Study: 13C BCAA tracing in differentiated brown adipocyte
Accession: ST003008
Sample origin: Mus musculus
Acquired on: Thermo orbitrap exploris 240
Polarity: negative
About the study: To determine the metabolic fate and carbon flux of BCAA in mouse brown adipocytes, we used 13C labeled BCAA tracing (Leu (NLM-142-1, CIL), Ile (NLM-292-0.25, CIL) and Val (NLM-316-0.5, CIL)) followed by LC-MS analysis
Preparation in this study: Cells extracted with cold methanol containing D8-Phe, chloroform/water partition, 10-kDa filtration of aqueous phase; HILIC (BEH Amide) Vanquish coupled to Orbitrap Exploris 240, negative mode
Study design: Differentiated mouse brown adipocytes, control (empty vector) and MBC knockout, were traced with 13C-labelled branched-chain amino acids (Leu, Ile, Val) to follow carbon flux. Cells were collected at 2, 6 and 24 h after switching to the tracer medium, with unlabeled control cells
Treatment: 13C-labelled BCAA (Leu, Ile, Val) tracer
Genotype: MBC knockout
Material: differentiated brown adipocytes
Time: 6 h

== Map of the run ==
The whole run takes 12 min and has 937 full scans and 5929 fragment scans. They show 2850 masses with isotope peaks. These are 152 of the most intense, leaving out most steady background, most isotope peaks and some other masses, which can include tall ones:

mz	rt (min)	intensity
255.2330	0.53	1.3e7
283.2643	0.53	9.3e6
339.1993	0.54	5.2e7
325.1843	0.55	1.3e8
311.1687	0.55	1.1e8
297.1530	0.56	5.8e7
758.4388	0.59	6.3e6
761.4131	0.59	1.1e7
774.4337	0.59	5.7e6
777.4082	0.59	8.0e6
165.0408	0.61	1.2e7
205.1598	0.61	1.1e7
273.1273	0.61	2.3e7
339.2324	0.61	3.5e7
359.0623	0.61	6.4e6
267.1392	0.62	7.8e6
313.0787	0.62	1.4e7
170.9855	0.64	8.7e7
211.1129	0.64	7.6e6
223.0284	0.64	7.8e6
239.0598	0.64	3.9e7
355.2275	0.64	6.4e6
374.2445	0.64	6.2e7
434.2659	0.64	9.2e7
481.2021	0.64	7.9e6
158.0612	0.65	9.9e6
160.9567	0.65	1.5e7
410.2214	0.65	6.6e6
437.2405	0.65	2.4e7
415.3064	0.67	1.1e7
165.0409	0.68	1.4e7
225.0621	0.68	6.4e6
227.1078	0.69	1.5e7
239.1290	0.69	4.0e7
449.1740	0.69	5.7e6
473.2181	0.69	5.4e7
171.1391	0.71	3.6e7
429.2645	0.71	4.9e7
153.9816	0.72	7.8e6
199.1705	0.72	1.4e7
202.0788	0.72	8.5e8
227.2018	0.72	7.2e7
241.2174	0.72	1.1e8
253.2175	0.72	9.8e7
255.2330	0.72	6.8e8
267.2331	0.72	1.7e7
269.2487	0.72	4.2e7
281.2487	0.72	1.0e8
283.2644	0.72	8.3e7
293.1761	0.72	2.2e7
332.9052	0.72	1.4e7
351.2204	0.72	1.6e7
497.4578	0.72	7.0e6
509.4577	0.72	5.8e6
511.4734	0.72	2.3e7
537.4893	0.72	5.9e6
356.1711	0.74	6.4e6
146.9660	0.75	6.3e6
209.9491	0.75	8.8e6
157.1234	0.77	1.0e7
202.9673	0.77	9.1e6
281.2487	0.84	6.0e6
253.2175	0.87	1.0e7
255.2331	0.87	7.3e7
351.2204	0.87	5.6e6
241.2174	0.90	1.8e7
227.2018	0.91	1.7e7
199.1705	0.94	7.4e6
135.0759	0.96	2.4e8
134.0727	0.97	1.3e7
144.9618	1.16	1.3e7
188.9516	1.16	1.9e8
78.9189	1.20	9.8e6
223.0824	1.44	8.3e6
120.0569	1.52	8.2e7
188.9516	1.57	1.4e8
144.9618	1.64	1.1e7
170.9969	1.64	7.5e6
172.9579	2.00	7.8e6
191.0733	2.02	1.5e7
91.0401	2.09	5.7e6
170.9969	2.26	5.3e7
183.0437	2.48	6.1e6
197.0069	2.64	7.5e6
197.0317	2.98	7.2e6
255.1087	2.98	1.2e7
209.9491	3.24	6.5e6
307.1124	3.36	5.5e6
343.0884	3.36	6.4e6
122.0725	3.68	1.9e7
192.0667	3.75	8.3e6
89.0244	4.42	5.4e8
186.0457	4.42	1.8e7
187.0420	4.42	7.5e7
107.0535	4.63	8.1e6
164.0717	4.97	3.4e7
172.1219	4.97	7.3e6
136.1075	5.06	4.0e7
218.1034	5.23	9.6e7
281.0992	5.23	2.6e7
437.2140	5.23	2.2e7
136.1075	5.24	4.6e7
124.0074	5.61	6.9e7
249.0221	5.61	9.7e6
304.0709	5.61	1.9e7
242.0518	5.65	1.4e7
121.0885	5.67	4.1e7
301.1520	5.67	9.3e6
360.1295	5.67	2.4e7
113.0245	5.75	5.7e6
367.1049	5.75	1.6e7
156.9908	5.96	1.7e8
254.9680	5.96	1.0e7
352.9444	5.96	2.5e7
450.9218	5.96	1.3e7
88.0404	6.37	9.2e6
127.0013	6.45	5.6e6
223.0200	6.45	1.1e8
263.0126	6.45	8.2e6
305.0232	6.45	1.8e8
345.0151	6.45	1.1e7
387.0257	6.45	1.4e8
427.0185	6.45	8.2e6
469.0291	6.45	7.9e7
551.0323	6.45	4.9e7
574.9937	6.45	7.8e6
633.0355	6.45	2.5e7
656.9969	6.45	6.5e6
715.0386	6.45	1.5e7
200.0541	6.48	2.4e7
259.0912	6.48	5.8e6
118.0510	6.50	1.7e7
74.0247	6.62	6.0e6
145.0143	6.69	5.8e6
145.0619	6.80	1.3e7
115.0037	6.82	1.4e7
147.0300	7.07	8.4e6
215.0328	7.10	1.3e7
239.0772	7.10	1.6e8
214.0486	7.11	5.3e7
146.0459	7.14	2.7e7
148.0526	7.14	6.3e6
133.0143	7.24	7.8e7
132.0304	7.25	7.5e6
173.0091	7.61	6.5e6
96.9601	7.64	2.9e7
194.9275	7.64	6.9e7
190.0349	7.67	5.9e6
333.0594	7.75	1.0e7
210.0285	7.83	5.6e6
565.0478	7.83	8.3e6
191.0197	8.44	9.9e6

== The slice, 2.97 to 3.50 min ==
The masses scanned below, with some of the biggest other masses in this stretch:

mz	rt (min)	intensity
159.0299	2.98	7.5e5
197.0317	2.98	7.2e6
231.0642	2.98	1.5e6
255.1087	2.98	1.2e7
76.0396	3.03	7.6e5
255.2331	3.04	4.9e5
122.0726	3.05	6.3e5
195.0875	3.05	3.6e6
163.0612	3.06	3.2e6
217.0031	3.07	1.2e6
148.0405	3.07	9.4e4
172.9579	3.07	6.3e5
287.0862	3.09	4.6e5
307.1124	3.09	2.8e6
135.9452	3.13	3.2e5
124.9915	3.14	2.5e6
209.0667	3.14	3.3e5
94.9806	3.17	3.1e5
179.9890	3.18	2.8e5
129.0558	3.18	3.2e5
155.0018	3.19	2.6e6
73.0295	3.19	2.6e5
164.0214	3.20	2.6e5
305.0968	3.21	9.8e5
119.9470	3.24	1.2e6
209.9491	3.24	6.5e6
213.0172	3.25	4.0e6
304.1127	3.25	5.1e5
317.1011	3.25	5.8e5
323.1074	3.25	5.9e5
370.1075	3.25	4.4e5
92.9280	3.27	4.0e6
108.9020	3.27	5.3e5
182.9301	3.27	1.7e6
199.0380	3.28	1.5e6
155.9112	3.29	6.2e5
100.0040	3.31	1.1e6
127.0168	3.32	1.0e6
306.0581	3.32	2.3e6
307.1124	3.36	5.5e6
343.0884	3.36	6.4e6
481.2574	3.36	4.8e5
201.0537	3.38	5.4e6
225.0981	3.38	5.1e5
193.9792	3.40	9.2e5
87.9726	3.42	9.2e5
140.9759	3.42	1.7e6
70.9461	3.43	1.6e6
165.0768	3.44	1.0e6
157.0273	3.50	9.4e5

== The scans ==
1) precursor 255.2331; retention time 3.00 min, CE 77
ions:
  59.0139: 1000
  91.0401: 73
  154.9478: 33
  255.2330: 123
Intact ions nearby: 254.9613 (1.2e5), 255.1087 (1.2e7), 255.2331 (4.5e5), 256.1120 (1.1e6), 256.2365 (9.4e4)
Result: C16H31O2-; most likely C16H32O2 as [M-H]-. No structure assigned. Estimated probability 0.91.
Fragment ions: m/z 59.0139 C2H3O2-; m/z 255.2330 precursor

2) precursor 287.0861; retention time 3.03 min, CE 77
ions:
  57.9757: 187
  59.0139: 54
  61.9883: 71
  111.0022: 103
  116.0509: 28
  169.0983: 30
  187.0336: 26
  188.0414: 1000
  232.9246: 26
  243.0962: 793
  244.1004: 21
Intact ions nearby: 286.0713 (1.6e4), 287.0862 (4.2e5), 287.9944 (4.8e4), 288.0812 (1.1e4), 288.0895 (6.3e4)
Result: C15H15N2O2S-; most likely C15H16N2O2S as [M-H]-. No structure assigned. Estimated probability 0.96.
Fragment ions: m/z 57.9757 CNS-; m/z 59.0139 C2H3O2-; m/z 111.0022 C4H3N2S-; m/z 188.0414 C10H8N2S-•; m/z 243.0962 C14H15N2S- (loss of CO2)

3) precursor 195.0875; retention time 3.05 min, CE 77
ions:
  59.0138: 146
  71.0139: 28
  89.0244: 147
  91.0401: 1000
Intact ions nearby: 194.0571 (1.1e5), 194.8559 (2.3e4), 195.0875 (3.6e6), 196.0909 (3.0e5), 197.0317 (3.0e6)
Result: Ion formula C7H15O6-; adduct and structure open. Estimated probability 1.00.
Fragment ions: m/z 59.0138 C2H3O2-; m/z 89.0244 C3H5O3-; m/z 91.0401 C3H7O3-
Ranked candidates for C7H16O6 [M-H]-: 3-(2,3-dihydroxypropoxymethoxy)propane-1,2-diol, OCC(O)COCOCC(O)CO 0.20; 2-(1,3-dihydroxypropan-2-yloxymethoxy)propane-1,3-diol, OCC(CO)OCOC(CO)CO 0.05; none of these 0.75

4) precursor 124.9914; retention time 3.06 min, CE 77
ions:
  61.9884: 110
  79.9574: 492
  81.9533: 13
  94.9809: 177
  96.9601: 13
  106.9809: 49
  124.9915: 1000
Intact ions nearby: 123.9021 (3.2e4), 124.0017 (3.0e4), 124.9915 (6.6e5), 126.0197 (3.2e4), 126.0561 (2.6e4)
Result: Ion formula C2H5O4S-; adduct and structure open. Estimated probability 1.00. Likely class: Organic sulfonic acids and derivatives.
Fragment ions: m/z 94.9809 CH3O3S- (loss of CH2O); m/z 106.9809 C2H3O3S- (loss of H2O); m/z 124.9915 precursor

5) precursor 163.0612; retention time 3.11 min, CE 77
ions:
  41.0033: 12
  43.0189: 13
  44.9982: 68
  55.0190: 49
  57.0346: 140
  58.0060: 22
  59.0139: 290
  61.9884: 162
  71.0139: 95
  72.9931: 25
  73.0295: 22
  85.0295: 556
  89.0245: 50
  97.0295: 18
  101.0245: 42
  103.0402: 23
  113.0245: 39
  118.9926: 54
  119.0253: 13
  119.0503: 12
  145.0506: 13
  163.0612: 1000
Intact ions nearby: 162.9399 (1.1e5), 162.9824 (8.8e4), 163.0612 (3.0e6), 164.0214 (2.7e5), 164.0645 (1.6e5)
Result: Ion formula C6H11O5-; adduct and structure open. Estimated probability 1.00.
Fragment ions: m/z 44.9982 CHO2-; m/z 55.0190 C3H3O-; m/z 57.0346 C3H5O-; m/z 59.0139 C2H3O2-; m/z 71.0139 C3H3O2- (loss of C3H8O3); m/z 72.9931 C2HO3- (loss of C4H10O2); m/z 85.0295 C4H5O2- (loss of C2H6O3); m/z 89.0245 C3H5O3- (loss of C3H6O2); m/z 101.0245 C4H5O3- (loss of C2H6O2); m/z 103.0402 C4H7O3- (loss of C2H4O2); m/z 113.0245 C5H5O3-; m/z 163.0612 precursor

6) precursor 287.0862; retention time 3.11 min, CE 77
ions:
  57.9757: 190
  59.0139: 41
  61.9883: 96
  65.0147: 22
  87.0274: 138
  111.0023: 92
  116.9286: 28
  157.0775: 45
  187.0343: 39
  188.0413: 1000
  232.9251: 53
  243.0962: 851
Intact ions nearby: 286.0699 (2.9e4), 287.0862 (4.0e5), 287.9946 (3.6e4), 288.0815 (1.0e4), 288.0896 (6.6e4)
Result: C15H15N2O2S-; most likely C15H16N2O2S as [M-H]-. No structure assigned. Estimated probability 0.96.
Fragment ions: m/z 57.9757 CNS-; m/z 59.0139 C2H3O2-; m/z 87.0274 C4H7S-; m/z 111.0023 C4H3N2S-; m/z 157.0775 C10H9N2-; m/z 188.0413 C10H8N2S-•; m/z 243.0962 C14H15N2S- (loss of CO2)

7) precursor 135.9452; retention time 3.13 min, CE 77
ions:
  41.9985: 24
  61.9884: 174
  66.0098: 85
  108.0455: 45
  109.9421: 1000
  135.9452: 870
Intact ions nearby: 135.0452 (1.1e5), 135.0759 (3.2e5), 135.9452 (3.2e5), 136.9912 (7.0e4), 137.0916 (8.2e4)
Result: Reads as inorganic or metal-containing ion. Estimated probability 0.80.

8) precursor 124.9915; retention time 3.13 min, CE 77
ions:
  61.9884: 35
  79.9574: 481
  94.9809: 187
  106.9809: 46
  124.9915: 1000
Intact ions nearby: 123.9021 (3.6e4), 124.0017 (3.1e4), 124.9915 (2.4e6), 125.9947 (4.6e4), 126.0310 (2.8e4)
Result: [M-H]- of C2H6O4S, probably Isethionic acid, O=S(=O)(O)CCO. Estimated probability 0.89. Likely class: Organic sulfonic acids and derivatives.
Fragment ions: m/z 94.9809 CH3O3S- (loss of CH2O); m/z 106.9809 C2H3O3S- (loss of H2O); m/z 124.9915 precursor
Ranked candidates for C2H6O4S [M-H]-: Isethionic acid, O=S(=O)(O)CCO 0.89; none of these 0.11

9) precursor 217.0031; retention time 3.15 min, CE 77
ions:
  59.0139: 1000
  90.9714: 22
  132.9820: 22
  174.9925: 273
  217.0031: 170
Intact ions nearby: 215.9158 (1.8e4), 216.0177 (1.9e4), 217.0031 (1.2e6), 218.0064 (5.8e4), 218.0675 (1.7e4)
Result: Precursor loses C2H2O to 174.9925. By mass alone: 59.0139 C2H3O2-.

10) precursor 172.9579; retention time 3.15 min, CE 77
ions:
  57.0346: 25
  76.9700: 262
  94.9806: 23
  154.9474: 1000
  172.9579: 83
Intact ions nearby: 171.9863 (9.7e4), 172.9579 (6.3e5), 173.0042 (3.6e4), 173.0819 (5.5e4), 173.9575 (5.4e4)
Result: Reads as inorganic or metal-containing ion. Estimated probability 0.80.

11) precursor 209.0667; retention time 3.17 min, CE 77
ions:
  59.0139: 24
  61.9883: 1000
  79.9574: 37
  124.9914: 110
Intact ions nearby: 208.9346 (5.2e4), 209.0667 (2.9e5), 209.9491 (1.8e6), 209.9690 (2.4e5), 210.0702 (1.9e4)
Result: Ion formula probably C7H13O7-. Some main peaks are unassigned, so the spectrum may be mixed.

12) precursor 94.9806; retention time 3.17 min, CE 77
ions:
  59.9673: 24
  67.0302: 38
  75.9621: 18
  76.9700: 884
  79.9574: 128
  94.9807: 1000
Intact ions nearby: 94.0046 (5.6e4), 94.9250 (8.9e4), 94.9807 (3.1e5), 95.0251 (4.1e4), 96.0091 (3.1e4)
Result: Ion formula CH3O3S-; adduct and structure open. Possibly formed in the source. Estimated probability 0.91.
Fragment ions: m/z 76.9700 CHO2S- (loss of H2O); m/z 94.9807 precursor

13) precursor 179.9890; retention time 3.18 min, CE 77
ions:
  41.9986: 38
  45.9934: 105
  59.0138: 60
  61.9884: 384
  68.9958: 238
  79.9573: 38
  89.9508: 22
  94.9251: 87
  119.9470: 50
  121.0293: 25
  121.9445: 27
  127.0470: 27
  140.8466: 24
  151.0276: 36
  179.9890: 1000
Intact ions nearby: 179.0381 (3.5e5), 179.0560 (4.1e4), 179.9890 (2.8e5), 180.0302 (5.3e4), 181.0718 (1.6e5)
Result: No annotation.

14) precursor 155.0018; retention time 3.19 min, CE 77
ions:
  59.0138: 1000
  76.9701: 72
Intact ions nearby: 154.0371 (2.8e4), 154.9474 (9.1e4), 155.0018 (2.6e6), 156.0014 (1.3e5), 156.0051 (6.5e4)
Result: Ion C3H7O5S-; neutral C3H8O5S, RDBE 0; structure open.
Fragment ions: m/z 59.0138 C2H3O2- (loss of CH4O3S); m/z 76.9701 CHO2S- (loss of C2H6O3)

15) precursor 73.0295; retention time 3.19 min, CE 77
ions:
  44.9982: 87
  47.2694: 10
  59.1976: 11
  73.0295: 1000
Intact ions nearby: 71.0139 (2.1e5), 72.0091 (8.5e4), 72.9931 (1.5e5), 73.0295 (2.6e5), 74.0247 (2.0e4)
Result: Ion formula C3H5O2-; adduct and structure open. A better scan would help confirm this. Estimated probability 0.98.
Fragment ions: m/z 44.9982 CHO2- (loss of C2H4); m/z 73.0295 precursor
Ranked candidates: propionate, CCC(=O)O as [M-H]- 0.09; Hydroxyacetone, CC(=O)CO as [M-H]- 0.05; Methyl acetate, COC(C)=O as [M-H]- 0.03; Glycerol, OCC(O)CO as [M-H-H2O]- 0.03; none of these 0.80

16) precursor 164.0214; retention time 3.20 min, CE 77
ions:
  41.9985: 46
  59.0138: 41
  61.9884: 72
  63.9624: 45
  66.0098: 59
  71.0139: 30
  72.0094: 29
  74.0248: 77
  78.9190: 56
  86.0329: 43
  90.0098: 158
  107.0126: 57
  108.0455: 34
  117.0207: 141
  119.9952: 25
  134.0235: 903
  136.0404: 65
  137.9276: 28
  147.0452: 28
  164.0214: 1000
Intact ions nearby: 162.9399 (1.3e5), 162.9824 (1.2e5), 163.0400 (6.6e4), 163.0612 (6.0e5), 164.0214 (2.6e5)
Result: Ion formula C5H2N5O2-; adduct and structure open.

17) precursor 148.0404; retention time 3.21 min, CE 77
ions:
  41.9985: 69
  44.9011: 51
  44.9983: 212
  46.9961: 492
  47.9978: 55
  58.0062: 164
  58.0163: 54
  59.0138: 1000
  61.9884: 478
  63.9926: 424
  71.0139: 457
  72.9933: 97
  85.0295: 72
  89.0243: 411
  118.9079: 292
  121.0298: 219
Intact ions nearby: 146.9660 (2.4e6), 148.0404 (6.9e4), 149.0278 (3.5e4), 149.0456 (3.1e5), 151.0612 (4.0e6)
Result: No confident match or formula. The spectrum may be mixed.

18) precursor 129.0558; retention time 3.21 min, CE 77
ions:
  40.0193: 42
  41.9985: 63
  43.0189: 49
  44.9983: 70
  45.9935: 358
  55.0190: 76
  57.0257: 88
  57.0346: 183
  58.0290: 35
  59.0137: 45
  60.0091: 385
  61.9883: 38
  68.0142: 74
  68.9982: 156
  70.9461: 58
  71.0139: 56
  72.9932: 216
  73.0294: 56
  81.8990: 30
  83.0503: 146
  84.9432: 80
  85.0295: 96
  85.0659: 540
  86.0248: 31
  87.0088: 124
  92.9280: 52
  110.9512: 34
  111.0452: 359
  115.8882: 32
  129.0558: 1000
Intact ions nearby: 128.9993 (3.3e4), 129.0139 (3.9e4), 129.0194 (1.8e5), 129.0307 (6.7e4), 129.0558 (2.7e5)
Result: Ion formula C6H9O3-; adduct and structure open. Estimated probability 1.00.
Fragment ions: m/z 43.0189 C2H3O- (loss of C4H6O2); m/z 44.9983 CHO2- (loss of C5H8O); m/z 55.0190 C3H3O- (loss of C3H6O2); m/z 57.0346 C3H5O- (loss of C3H4O2); m/z 59.0137 C2H3O2- (loss of C4H6O); m/z 68.9982 C3HO2- (loss of C3H8O); m/z 71.0139 C3H3O2- (loss of C3H6O); m/z 72.9932 C2HO3- (loss of C4H8); m/z 73.0294 C3H5O2- (loss of C3H4O); m/z 83.0503 C5H7O- (loss of CH2O2); m/z 85.0295 C4H5O2- (loss of C2H4O); m/z 85.0659 C5H9O- (loss of CO2); m/z 87.0088 C3H3O3- (loss of C3H6); m/z 111.0452 C6H7O2- (loss of H2O); m/z 129.0558 precursor

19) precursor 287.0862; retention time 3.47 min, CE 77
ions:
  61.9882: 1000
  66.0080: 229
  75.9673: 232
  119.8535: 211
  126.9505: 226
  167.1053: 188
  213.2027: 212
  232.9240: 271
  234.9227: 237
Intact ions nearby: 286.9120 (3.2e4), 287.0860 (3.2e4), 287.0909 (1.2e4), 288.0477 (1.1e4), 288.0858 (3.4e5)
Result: Ion formula probably C15H15N2O2S-. Another ion of the same compound would help confirm this. Some main peaks are unassigned, so the spectrum may be mixed. The spectrum may be mixed.

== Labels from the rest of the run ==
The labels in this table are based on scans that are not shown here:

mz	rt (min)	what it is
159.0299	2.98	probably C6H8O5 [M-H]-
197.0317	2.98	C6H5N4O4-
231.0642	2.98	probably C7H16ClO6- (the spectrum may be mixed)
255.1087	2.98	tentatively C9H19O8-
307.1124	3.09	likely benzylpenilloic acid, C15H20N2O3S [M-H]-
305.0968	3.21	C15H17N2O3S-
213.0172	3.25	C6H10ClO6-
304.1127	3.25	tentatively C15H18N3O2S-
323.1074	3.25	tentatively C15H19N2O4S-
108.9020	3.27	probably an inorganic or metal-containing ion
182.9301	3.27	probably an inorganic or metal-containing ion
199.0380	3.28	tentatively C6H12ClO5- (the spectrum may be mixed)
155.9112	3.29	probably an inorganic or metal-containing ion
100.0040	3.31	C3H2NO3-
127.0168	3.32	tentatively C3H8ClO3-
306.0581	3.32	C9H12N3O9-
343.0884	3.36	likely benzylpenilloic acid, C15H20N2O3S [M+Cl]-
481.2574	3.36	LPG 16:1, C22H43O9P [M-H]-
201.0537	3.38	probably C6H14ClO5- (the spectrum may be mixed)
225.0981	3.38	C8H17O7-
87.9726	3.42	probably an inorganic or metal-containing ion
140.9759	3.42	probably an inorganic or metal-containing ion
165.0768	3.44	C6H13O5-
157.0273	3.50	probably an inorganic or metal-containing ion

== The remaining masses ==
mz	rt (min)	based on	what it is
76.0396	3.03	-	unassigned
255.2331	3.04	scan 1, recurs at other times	probably C16H32O2 [M-H]- (perhaps background, or a peak's tail)
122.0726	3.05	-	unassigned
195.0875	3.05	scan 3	C7H15O6-
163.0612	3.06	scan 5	C6H11O5-
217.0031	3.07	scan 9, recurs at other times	unassigned (perhaps background, or a peak's tail)
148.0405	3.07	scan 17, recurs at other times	unassigned (perhaps background, or a peak's tail)
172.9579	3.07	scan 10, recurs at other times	probably an inorganic or metal-containing ion (perhaps background, or a peak's tail)
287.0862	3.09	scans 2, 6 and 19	probably C15H16N2O2S [M-H]-
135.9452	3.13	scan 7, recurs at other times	probably an inorganic or metal-containing ion (perhaps background, or a peak's tail)
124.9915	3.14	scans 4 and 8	likely Isethionic acid, C2H6O4S [M-H]-
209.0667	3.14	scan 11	tentatively C7H13O7- (the spectrum may be mixed)
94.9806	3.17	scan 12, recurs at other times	probably CH3O3S- (perhaps background, or a peak's tail)
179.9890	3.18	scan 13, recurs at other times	unassigned (perhaps background, or a peak's tail)
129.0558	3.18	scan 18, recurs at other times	C6H9O3- (perhaps background, or a peak's tail)
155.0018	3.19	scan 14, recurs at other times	C3H7O5S- (perhaps background, or a peak's tail)
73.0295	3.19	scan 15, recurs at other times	probably C3H5O2- (perhaps background, or a peak's tail)
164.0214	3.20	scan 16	probably C5H2N5O2-
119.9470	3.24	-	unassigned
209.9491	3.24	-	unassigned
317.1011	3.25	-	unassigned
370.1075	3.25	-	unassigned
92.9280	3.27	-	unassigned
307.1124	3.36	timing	probably [M-H]- of the molecule that gives 343.0884 (likely benzylpenilloic acid)
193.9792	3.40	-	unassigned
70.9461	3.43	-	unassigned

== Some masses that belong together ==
- At 3.36 min, 2 masses probably come from one molecule, likely benzylpenilloic acid (C15H20N2O3S): 343.0884 [M+Cl]- and 307.1124 [M-H]-.